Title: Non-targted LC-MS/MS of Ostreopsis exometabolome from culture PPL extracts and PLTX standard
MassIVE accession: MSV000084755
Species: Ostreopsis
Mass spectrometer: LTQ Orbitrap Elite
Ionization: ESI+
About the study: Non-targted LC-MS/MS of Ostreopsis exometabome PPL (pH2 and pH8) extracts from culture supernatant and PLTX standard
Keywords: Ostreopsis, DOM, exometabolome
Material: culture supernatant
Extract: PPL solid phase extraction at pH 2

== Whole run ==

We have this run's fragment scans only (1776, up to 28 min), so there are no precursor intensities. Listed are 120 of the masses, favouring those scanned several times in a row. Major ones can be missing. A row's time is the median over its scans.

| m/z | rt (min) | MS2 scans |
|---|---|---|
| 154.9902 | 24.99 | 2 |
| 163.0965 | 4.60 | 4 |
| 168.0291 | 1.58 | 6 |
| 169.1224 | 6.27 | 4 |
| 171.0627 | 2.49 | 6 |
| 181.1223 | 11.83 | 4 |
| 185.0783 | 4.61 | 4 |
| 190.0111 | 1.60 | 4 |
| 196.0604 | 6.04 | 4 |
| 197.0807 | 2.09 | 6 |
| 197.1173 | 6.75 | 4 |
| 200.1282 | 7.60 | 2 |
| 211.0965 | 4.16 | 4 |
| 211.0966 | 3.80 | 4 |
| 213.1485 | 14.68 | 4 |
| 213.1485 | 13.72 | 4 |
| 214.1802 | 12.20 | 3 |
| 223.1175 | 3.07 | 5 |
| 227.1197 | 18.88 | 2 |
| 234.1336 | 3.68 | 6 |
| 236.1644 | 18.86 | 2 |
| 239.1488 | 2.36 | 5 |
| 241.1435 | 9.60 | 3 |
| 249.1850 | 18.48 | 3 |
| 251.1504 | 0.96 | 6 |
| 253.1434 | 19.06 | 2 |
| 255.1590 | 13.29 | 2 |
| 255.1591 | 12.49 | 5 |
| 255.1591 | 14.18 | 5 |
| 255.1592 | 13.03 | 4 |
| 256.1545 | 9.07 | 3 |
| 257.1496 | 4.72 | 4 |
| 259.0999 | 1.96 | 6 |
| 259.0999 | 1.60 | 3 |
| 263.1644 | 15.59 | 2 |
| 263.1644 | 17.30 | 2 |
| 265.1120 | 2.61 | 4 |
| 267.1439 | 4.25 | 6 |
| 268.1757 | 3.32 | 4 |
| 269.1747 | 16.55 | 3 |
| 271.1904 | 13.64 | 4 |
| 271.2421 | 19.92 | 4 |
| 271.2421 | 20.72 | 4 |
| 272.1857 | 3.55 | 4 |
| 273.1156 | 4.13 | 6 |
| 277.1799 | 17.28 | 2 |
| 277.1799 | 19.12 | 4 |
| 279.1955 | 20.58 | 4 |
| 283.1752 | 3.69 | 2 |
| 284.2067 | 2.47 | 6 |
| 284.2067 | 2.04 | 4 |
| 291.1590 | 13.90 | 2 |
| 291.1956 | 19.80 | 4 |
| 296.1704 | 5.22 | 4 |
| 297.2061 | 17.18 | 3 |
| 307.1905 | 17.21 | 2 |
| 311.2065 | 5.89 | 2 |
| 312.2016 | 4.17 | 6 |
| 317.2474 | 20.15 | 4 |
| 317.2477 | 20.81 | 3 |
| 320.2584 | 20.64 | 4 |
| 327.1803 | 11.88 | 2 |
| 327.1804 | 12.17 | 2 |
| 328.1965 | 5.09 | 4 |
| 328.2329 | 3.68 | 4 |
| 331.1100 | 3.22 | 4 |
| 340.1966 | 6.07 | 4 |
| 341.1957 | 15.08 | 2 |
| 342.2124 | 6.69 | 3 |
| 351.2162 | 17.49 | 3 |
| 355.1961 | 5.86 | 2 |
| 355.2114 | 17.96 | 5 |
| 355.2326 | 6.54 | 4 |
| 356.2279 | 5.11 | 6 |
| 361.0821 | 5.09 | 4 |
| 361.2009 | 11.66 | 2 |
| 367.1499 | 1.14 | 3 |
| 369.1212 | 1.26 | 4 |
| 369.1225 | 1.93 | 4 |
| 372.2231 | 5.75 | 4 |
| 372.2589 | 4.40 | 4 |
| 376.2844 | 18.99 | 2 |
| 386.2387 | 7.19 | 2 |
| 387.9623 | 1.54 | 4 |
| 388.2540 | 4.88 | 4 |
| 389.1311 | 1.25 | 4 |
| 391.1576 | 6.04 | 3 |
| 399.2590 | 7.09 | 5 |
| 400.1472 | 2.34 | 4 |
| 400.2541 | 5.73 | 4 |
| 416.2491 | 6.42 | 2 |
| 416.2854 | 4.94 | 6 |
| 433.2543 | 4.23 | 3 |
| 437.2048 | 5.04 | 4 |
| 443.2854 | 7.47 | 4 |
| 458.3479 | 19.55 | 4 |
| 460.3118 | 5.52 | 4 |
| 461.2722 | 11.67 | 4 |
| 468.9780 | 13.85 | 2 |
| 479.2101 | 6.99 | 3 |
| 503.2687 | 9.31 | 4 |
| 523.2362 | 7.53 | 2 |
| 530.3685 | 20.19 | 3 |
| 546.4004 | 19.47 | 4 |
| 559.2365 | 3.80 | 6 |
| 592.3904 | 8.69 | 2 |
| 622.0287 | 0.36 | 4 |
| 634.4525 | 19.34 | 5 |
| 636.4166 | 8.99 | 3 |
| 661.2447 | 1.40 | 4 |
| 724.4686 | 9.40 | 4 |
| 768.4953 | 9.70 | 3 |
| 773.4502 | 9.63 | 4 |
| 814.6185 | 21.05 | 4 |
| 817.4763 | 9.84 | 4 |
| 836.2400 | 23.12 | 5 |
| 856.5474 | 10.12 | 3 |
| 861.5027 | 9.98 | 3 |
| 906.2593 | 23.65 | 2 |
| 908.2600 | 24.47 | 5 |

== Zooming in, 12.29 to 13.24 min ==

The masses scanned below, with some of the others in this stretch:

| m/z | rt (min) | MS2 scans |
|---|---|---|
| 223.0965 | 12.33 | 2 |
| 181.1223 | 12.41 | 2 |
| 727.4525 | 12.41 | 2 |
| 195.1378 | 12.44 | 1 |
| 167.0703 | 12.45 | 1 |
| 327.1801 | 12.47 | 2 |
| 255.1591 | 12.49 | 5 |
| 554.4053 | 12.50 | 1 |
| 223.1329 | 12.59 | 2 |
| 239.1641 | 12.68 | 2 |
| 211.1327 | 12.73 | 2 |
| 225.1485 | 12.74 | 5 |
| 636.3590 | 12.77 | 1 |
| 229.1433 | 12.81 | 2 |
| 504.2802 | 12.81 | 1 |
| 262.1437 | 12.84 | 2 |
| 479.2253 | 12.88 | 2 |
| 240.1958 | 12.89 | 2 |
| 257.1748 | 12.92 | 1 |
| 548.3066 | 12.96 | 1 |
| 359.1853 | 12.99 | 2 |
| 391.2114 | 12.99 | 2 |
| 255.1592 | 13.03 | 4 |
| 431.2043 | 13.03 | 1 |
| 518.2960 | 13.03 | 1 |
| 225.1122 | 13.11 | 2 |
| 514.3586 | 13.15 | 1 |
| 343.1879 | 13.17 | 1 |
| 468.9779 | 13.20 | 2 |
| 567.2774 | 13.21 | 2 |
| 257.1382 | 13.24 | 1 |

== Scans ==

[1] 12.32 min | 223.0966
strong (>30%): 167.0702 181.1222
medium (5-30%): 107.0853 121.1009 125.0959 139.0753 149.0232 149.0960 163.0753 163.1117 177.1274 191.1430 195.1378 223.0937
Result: Ion C12H15O4+, likely [M+H]+ of C12H14O4; structure open. Confidence 0.91.
Fragment ions: 107.0853 C8H11+ (C4H4O4 lost); 121.1009 C9H13+ (C3H2O4 lost); 125.0959 C8H13O+ (C4H2O3 lost); 139.0753 C8H11O2+ (C4H4O2 lost); 149.0232 C8H5O3+ (C4H10O lost); 149.0960 C10H13O+ (C2H2O3 lost); 163.0753 C10H11O2+ (C2H4O2 lost); 167.0702 C9H11O3+ (C3H4O lost); 223.0937 precursor

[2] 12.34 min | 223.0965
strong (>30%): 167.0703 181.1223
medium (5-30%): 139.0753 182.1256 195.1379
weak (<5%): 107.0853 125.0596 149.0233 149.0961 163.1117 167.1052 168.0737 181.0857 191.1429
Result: Ion C12H15O4+, likely [M+H]+ of C12H14O4; structure open.

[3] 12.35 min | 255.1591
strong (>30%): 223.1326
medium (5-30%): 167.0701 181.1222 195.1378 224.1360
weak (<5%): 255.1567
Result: Ion C14H23O4+, likely [M+H]+ of C14H22O4; structure open. Confidence 0.98.
Fragment ions: 167.0701 C9H11O3+ (C5H12O lost); 181.1222 C11H17O2+ (C3H6O2 lost); 195.1378 C12H19O2+ (C2H4O2 lost); 223.1326 C13H19O3+ (CH4O lost); 255.1567 precursor

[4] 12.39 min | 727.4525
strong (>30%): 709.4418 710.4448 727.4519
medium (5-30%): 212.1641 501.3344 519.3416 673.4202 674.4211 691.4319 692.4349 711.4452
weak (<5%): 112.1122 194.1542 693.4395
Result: Ion C41H63N2O9+, likely [M+H]+ of C41H62N2O9; structure open. A better scan would help confirm this. Confidence 0.71.
Fragment ions: 112.1122 C7H14N+; 194.1542 C12H20NO+; 212.1641 C12H22NO2+; 501.3344 C34H45O3+; 519.3416 C29H47N2O6+; 673.4202 C41H57N2O6+ (3 H2O lost); 691.4319 C41H59N2O7+ (2 H2O lost); 709.4418 C41H61N2O8+ (H2O lost); 727.4519 precursor

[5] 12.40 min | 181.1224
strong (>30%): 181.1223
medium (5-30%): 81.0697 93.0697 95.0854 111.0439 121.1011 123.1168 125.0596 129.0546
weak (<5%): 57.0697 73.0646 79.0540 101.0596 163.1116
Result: Ion formula C11H17O2+; adduct and structure open. Confidence 1.00.
Fragment ions: 57.0697 C4H9+ (C7H8O2 lost); 73.0646 C4H9O+ (C7H8O lost); 79.0540 C6H7+ (C5H10O2 lost); 81.0697 C6H9+ (C5H8O2 lost); 93.0697 C7H9+ (C4H8O2 lost); 95.0854 C7H11+ (C4H6O2 lost); 101.0596 C5H9O2+ (C6H8 lost); 111.0439 C6H7O2+ (C5H10 lost); 121.1011 C9H13+ (C2H4O2 lost); 123.1168 C9H15+ (C2H2O2 lost); 125.0596 C7H9O2+ (C4H8 lost); 163.1116 C11H15O+ (H2O lost); 181.1223 precursor

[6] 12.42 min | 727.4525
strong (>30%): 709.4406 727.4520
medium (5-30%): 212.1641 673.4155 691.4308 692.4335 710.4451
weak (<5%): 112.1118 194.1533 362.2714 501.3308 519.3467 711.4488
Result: Ion C41H63N2O9+, likely [M+H]+ of C41H62N2O9; structure open. Confidence 0.76.
Fragment ions: 112.1118 C7H14N+; 194.1533 C12H20NO+; 212.1641 C12H22NO2+; 501.3308 C29H45N2O5+; 519.3467 C34H47O4+; 691.4308 C41H59N2O7+ (2 H2O lost); 709.4406 C41H61N2O8+ (H2O lost); 727.4520 precursor

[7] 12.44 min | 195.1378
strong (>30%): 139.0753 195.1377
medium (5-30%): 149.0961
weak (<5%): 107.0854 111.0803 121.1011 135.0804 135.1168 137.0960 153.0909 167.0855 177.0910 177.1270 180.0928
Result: Ion C12H19O2+, likely [M+H]+ of C12H18O2; structure open. Confidence 0.90.
Fragment ions: 107.0854 C8H11+ (C4H8O2 lost); 111.0803 C7H11O+ (C5H8O lost); 121.1011 C9H13+ (C3H6O2 lost); 135.0804 C9H11O+ (C3H8O lost); 135.1168 C10H15+ (C2H4O2 lost); 137.0960 C9H13O+ (C3H6O lost); 139.0753 C8H11O2+ (C4H8 lost); 149.0961 C10H13O+ (C2H6O lost); 153.0909 C9H13O2+ (C3H6 lost); 177.1270 C12H17O+ (H2O lost); 195.1377 precursor

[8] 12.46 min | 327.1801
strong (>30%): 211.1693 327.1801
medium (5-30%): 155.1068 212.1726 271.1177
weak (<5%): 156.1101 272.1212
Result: Ion C17H27O6+, likely [M+H]+ of C17H26O6; structure open. A better scan would help confirm this. Confidence 0.87.
Fragment ions: 155.1068 C9H15O2+ (C8H12O4 lost); 211.1693 C13H23O2+ (C4H4O4 lost); 271.1177 C13H19O6+ (C4H8 lost); 327.1801 precursor

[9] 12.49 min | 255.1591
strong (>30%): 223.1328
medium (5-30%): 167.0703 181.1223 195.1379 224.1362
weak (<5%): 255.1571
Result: Ion C14H23O4+, likely [M+H]+ of C14H22O4; structure open. Confidence 0.98.
Fragment ions: 167.0703 C9H11O3+ (C5H12O lost); 181.1223 C11H17O2+ (C3H6O2 lost); 195.1379 C12H19O2+ (C2H4O2 lost); 223.1328 C13H19O3+ (CH4O lost); 255.1571 precursor

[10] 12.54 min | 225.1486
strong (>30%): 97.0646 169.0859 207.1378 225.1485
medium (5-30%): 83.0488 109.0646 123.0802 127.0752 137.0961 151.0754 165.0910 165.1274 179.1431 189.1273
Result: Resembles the [M+H-H2O]+ spectrum of 2-(7-hydroxy-6-methyloctyl)-2H-furan-5-one (CC(O)C(C)CCCCCC1C=CC(=O)O1, m/z 209.1536); the precursor differs by +O. Ion formula C13H21O3+. The scaffold is a hypothesis.
Fragment ions: 83.0488 C5H7O+ (C8H14O2 lost); 97.0646 C6H9O+ (C7H12O2 lost); 109.0646 C7H9O+ (C6H12O2 lost); 123.0802 C8H11O+ (C5H10O2 lost); 127.0752 C7H11O2+ (C6H10O lost); 137.0961 C9H13O+ (C4H8O2 lost); 151.0754 C9H11O2+ (C4H10O lost); 165.0910 C10H13O2+ (C3H8O lost); 165.1274 C11H17O+ (C2H4O2 lost); 169.0859 C9H13O3+ (C4H8 lost); 179.1431 C12H19O+ (CH2O2 lost); 189.1273 C13H17O+ (2 H2O lost); 207.1378 C13H19O2+ (H2O lost); 225.1485 precursor

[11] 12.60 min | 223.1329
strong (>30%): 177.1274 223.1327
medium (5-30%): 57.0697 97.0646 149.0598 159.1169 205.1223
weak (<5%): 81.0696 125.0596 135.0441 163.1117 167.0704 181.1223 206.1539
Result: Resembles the [M+H]+ spectrum of Terrecyclic Acid (C=C1C(=O)CC2C3CCC(C(=O)O)C12CC3(C)C, m/z 249.1485); the precursor differs by -C2H2. That gives C13H18O3 ([M+H]+). The link is tentative.
Fragment ions: 81.0696 C6H9+ (C7H10O3 lost); 97.0646 C6H9O+ (C7H10O2 lost); 125.0596 C7H9O2+ (C6H10O lost); 149.0598 C9H9O2+ (C4H10O lost); 159.1169 C12H15+ (CH2O2 + H2O lost); 163.1117 C11H15O+ (C2H4O2 lost); 167.0704 C9H11O3+ (C4H8 lost); 177.1274 C12H17O+ (CH2O2 lost); 181.1223 C11H17O2+ (C2H2O lost); 205.1223 C13H17O2+ (H2O lost); 223.1327 precursor

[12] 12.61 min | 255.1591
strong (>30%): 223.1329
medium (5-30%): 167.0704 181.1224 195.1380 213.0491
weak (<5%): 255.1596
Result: Ion C14H23O4+, likely [M+H]+ of C14H22O4; structure open. Confidence 0.98.
Fragment ions: 167.0704 C9H11O3+ (C5H12O lost); 181.1224 C11H17O2+ (C3H6O2 lost); 195.1380 C12H19O2+ (C2H4O2 lost); 223.1329 C13H19O3+ (CH4O lost); 255.1596 precursor

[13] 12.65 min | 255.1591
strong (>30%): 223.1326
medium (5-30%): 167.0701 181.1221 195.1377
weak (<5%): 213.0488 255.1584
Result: Ion C14H23O4+, likely [M+H]+ of C14H22O4; structure open. Confidence 0.98.
Fragment ions: 167.0701 C9H11O3+ (C5H12O lost); 181.1221 C11H17O2+ (C3H6O2 lost); 195.1377 C12H19O2+ (C2H4O2 lost); 223.1326 C13H19O3+ (CH4O lost); 255.1584 precursor

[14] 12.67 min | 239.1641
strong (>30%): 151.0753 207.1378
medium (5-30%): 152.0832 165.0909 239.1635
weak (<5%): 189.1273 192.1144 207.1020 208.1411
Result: Ion formula C14H23O3+; adduct and structure open. Confidence 0.99.
Fragment ions: 151.0753 C9H11O2+ (C5H12O lost); 152.0832 C9H12O2+•; 165.0909 C10H13O2+ (C4H10O lost); 207.1378 C13H19O2+ (CH4O lost); 239.1635 precursor

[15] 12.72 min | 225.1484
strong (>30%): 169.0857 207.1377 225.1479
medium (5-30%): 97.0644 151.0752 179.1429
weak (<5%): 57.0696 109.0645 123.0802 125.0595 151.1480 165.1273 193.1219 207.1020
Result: Ion C13H21O3+, likely [M+H]+ of C13H20O3; structure open. Confidence 0.98.
Fragment ions: 57.0696 C4H9+ (C9H12O3 lost); 97.0644 C6H9O+ (C7H12O2 lost); 151.0752 C9H11O2+ (C4H10O lost); 165.1273 C11H17O+ (C2H4O2 lost); 169.0857 C9H13O3+ (C4H8 lost); 179.1429 C12H19O+ (CH2O2 lost); 193.1219 C12H17O2+ (CH4O lost); 207.1377 C13H19O2+ (H2O lost); 225.1479 precursor

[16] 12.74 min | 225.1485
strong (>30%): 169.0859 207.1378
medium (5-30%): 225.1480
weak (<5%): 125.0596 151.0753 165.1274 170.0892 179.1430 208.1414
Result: Ion C13H21O3+, likely [M+H]+ of C13H20O3; structure open. Confidence 0.94.
Fragment ions: 169.0859 C9H13O3+ (C4H8 lost); 207.1378 C13H19O2+ (H2O lost); 225.1480 precursor

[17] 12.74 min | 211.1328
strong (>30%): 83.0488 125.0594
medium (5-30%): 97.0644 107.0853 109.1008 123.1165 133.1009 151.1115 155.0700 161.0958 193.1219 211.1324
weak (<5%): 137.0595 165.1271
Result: Ion formula C12H19O3+; adduct and structure open. Confidence 1.00.
Fragment ions: 83.0488 C5H7O+ (C7H12O2 lost); 97.0644 C6H9O+ (C6H10O2 lost); 107.0853 C8H11+ (C4H8O3 lost); 109.1008 C8H13+ (C4H6O3 lost); 123.1165 C9H15+ (C3H4O3 lost); 125.0594 C7H9O2+ (C5H10O lost); 133.1009 C10H13+ (C2H6O3 lost); 137.0595 C8H9O2+ (C4H10O lost); 151.1115 C10H15O+ (C2H4O2 lost); 155.0700 C8H11O3+ (C4H8 lost); 161.0958 C11H13O+; 165.1271 C11H17O+ (CH2O2 lost); 193.1219 C12H17O2+ (H2O lost); 211.1324 precursor

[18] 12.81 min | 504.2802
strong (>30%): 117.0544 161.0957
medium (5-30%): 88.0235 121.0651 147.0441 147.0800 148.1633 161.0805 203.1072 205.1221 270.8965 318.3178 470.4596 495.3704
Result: Tentative composition C24H42NO10+. Confidence 0.58.
Fragment ions: 117.0544 C5H9O3+; 121.0651 C8H9O+; 147.0441 C9H7O2+; 147.0800 C10H11O+; 161.0805 C7H13O4+; 161.0957 C11H13O+; 203.1072 C13H15O2+; 205.1221 C13H17O2+

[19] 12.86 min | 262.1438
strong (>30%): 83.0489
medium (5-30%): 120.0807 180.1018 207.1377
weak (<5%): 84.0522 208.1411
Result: Ion formula C15H20NO3+; adduct and structure open. Confidence 1.00. Class: Carboxylic acids and derivatives.
Fragment ions: 83.0489 C5H7O+ (C10H13NO2 lost); 120.0807 C8H10N+ (C7H10O3 lost); 180.1018 C10H14NO2+ (C5H6O lost); 207.1377 C13H19O2+ (C2HNO lost)

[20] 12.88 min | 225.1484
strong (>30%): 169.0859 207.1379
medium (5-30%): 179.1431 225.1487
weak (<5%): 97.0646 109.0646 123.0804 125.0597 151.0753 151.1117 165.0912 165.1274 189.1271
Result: Ion C13H21O3+, likely [M+H]+ of C13H20O3; structure open. Confidence 0.99.
Fragment ions: 97.0646 C6H9O+ (C7H12O2 lost); 151.0753 C9H11O2+ (C4H10O lost); 165.1274 C11H17O+ (C2H4O2 lost); 169.0859 C9H13O3+ (C4H8 lost); 179.1431 C12H19O+ (CH2O2 lost); 207.1379 C13H19O2+ (H2O lost); 225.1487 precursor

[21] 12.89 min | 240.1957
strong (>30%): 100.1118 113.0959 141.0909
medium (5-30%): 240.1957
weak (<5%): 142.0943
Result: Ion C14H26NO2+, likely [M+H]+ of C14H25NO2; structure open. Confidence 0.96.
Fragment ions: 100.1118 C6H14N+ (C8H12O2 lost); 113.0959 C7H13O+ (C7H13NO lost); 141.0909 C8H13O2+ (C6H13N lost); 240.1957 precursor

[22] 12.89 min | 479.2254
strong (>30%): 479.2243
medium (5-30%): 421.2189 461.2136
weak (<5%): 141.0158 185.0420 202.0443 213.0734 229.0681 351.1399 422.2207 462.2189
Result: Ion C23H36NaO9+, likely [M+Na]+ of C23H36O9; structure open. Confidence 0.87.
Fragment ions: 141.0158 C4H6NaO4+; 185.0420 C6H10NaO5+; 213.0734 C8H14NaO5+; 229.0681 C8H14NaO6+; 421.2189 C21H34NaO7+ (C2H2O2 lost); 461.2136 C23H34NaO8+ (H2O lost); 479.2243 precursor

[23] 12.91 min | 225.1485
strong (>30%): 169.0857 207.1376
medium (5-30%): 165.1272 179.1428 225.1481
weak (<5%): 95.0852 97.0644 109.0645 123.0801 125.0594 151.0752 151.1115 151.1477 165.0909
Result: Ion C13H21O3+, likely [M+H]+ of C13H20O3; structure open. Confidence 0.99.
Fragment ions: 165.0909 C10H13O2+ (C3H8O lost); 165.1272 C11H17O+ (C2H4O2 lost); 169.0857 C9H13O3+ (C4H8 lost); 179.1428 C12H19O+ (CH2O2 lost); 207.1376 C13H19O2+ (H2O lost); 225.1481 precursor

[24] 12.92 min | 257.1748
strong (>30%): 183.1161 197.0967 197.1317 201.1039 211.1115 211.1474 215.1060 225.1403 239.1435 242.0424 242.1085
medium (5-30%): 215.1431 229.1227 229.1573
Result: Tentative composition C14H25O4+. This spectrum alone may not be enough to confirm it.

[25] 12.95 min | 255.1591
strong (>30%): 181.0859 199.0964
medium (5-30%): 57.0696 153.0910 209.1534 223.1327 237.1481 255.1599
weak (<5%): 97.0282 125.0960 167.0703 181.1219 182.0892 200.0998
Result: Ion formula C14H23O4+; adduct and structure open. Confidence 1.00.
Fragment ions: 57.0696 C4H9+ (C10H14O4 lost); 125.0960 C8H13O+ (C6H10O3 lost); 153.0910 C9H13O2+ (C5H10O2 lost); 167.0703 C9H11O3+ (C5H12O lost); 181.0859 C10H13O3+ (C4H10O lost); 199.0964 C10H15O4+ (C4H8 lost); 209.1534 C13H21O2+ (CH2O2 lost); 223.1327 C13H19O3+ (CH4O lost); 237.1481 C14H21O3+ (H2O lost); 255.1599 precursor

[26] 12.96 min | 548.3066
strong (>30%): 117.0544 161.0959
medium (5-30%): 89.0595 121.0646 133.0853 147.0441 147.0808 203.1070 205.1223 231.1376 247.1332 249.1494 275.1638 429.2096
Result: Tentative composition C26H46NO11+. Confidence 0.63.
Fragment ions: 89.0595 C4H9O2+; 117.0544 C5H9O3+; 121.0646 C8H9O+; 133.0853 C6H13O3+; 147.0441 C9H7O2+; 147.0808 C10H11O+; 161.0959 C11H13O+; 203.1070 C13H15O2+; 205.1223 C13H17O2+; 231.1376 C15H19O2+; 247.1332 C15H19O3+; 275.1638 C17H23O3+

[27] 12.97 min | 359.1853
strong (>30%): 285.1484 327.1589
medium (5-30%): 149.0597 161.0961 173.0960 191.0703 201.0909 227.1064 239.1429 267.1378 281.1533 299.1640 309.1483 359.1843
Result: Ion formula C21H27O5+; adduct and structure open. Confidence 1.00.
Fragment ions: 149.0597 C9H9O2+; 161.0961 C11H13O+ (C10H14O4 lost); 173.0960 C12H13O+ (C9H14O4 lost); 191.0703 C11H11O3+ (C10H16O2 lost); 201.0909 C13H13O2+ (C8H14O3 lost); 227.1064 C15H15O2+ (C6H12O3 lost); 239.1429 C17H19O+ (C4H8O4 lost); 267.1378 C18H19O2+ (C3H8O3 lost); 281.1533 C19H21O2+ (C2H6O3 lost); 285.1484 C18H21O3+ (C3H6O2 lost); 299.1640 C19H23O3+ (C2H4O2 lost); 309.1483 C20H21O3+; 327.1589 C20H23O4+ (CH4O lost); 359.1843 precursor

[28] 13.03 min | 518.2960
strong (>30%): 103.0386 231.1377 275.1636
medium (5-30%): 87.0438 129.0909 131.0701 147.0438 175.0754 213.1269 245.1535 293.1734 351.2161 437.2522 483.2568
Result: Ion C25H44NO10+, likely [M+NH4]+ of C25H40O10; structure open. Confidence 0.88.
Fragment ions: 87.0438 C4H7O2+; 103.0386 C4H7O3+; 129.0909 C7H13O2+; 131.0701 C6H11O3+; 147.0438 C9H7O2+; 175.0754 C11H11O2+; 213.1269 C15H17O+; 231.1377 C15H19O2+; 245.1535 C16H21O2+; 275.1636 C17H23O3+; 351.2161 C20H31O5+ (C5H13NO5 lost); 437.2522 C24H37O7+

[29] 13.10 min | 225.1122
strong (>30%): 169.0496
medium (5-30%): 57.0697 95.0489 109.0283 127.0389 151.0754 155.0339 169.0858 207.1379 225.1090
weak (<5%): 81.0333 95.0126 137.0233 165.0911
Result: Ion C12H17O4+, likely [M+H]+ of C12H16O4; structure open. Confidence 0.96.
Fragment ions: 57.0697 C4H9+ (C8H8O4 lost); 95.0489 C6H7O+ (C6H10O3 lost); 109.0283 C6H5O2+ (C6H12O2 lost); 127.0389 C6H7O3+ (C6H10O lost); 137.0233 C7H5O3+ (C5H12O lost); 151.0754 C9H11O2+ (C3H6O2 lost); 155.0339 C7H7O4+ (C5H10 lost); 165.0911 C10H13O2+ (C2H4O2 lost); 169.0496 C8H9O4+ (C4H8 lost); 169.0858 C9H13O3+ (C3H4O lost)

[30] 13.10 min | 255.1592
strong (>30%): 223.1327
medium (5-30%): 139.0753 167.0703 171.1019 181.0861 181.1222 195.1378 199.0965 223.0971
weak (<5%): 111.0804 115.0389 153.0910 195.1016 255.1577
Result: Ion formula C14H23O4+; adduct and structure open. Confidence 0.99.
Fragment ions: 139.0753 C8H11O2+ (C6H12O2 lost); 153.0910 C9H13O2+ (C5H10O2 lost); 167.0703 C9H11O3+ (C5H12O lost); 171.1019 C9H15O3+ (C5H8O lost); 181.0861 C10H13O3+ (C4H10O lost); 181.1222 C11H17O2+ (C3H6O2 lost); 195.1378 C12H19O2+ (C2H4O2 lost); 199.0965 C10H15O4+ (C4H8 lost); 223.1327 C13H19O3+ (CH4O lost); 255.1577 precursor

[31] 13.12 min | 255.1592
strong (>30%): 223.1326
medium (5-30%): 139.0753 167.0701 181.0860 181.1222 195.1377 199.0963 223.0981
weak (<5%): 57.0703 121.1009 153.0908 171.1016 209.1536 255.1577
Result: Ion formula C14H23O4+; adduct and structure open. Confidence 0.99.
Fragment ions: 139.0753 C8H11O2+ (C6H12O2 lost); 167.0701 C9H11O3+ (C5H12O lost); 181.0860 C10H13O3+ (C4H10O lost); 181.1222 C11H17O2+ (C3H6O2 lost); 195.1377 C12H19O2+ (C2H4O2 lost); 199.0963 C10H15O4+ (C4H8 lost); 223.1326 C13H19O3+ (CH4O lost); 255.1577 precursor

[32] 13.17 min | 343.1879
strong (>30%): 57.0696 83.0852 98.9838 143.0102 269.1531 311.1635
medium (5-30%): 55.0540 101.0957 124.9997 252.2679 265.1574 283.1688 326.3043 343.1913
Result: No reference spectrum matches. No confident formula. Fragments with one fitting formula: 101.0957 C6H13O+, 83.0852 C6H11+, 57.0696 C4H9+, 55.0540 C4H7+.

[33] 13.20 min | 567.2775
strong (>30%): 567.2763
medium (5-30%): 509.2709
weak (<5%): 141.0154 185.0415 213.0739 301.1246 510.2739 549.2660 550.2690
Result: Ion C27H44NaO11+, likely [M+Na]+ of C27H44O11; structure open. Confidence 0.95. Class: Steroids and steroid derivatives.
Fragment ions: 141.0154 C4H6NaO4+; 185.0415 C6H10NaO5+; 213.0739 C8H14NaO5+; 301.1246 C12H22NaO7+; 509.2709 C25H42NaO9+ (C2H2O2 lost); 549.2660 C27H42NaO10+ (H2O lost); 567.2763 precursor
Possible structures for C27H44O11 [M+Na]+ (probability): CC12CCC(C3(O)OC(C(=O)O)C(O)C(O)C3O)CC1CCC1C2C(O)CC2(C)C1CCC2(O)C(O)CO (10%); none of these (90%)

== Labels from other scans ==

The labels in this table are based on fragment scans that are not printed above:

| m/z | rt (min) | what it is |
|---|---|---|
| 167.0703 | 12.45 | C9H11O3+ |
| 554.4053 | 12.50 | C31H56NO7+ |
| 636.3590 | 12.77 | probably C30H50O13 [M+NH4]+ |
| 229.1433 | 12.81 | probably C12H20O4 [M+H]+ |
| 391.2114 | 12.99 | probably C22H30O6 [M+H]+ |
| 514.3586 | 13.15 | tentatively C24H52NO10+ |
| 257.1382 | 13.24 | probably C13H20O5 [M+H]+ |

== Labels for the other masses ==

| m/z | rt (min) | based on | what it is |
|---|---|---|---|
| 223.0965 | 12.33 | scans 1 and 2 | probably C12H14O4 [M+H]+ |
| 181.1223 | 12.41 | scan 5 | C11H17O2+ |
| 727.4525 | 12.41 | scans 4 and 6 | probably C41H62N2O9 [M+H]+ |
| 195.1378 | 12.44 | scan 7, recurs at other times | probably C12H18O2 [M+H]+ (perhaps background, or a peak's tail) |
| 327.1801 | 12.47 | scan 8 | probably C17H26O6 [M+H]+ |
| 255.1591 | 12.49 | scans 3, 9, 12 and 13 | probably C14H22O4 [M+H]+ |
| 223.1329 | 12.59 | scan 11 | probably C13H18O3 [M+H]+ |
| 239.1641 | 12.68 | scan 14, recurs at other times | C14H23O3+ (perhaps background, or a peak's tail) |
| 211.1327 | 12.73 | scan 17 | C12H19O3+ |
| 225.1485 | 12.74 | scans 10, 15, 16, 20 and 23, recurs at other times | probably C13H20O3 [M+H]+ (perhaps background, or a peak's tail) |
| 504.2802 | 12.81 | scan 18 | tentatively C24H42NO10+ |
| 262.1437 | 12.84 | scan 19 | C15H20NO3+ |
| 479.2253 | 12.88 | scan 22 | probably C23H36O9 [M+Na]+ |
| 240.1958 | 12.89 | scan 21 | probably C14H25NO2 [M+H]+ |
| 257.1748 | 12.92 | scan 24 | tentatively C14H25O4+ |
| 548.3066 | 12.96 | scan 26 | tentatively C26H46NO11+ |
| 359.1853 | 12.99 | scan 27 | C21H27O5+ |
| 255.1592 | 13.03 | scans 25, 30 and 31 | C14H23O4+ |
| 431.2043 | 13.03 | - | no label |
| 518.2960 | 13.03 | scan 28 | probably C25H40O10 [M+NH4]+ |
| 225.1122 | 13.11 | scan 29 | probably C12H16O4 [M+H]+ |
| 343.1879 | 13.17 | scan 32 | no label |
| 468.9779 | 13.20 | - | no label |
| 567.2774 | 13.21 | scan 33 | probably C27H44O11 [M+Na]+ |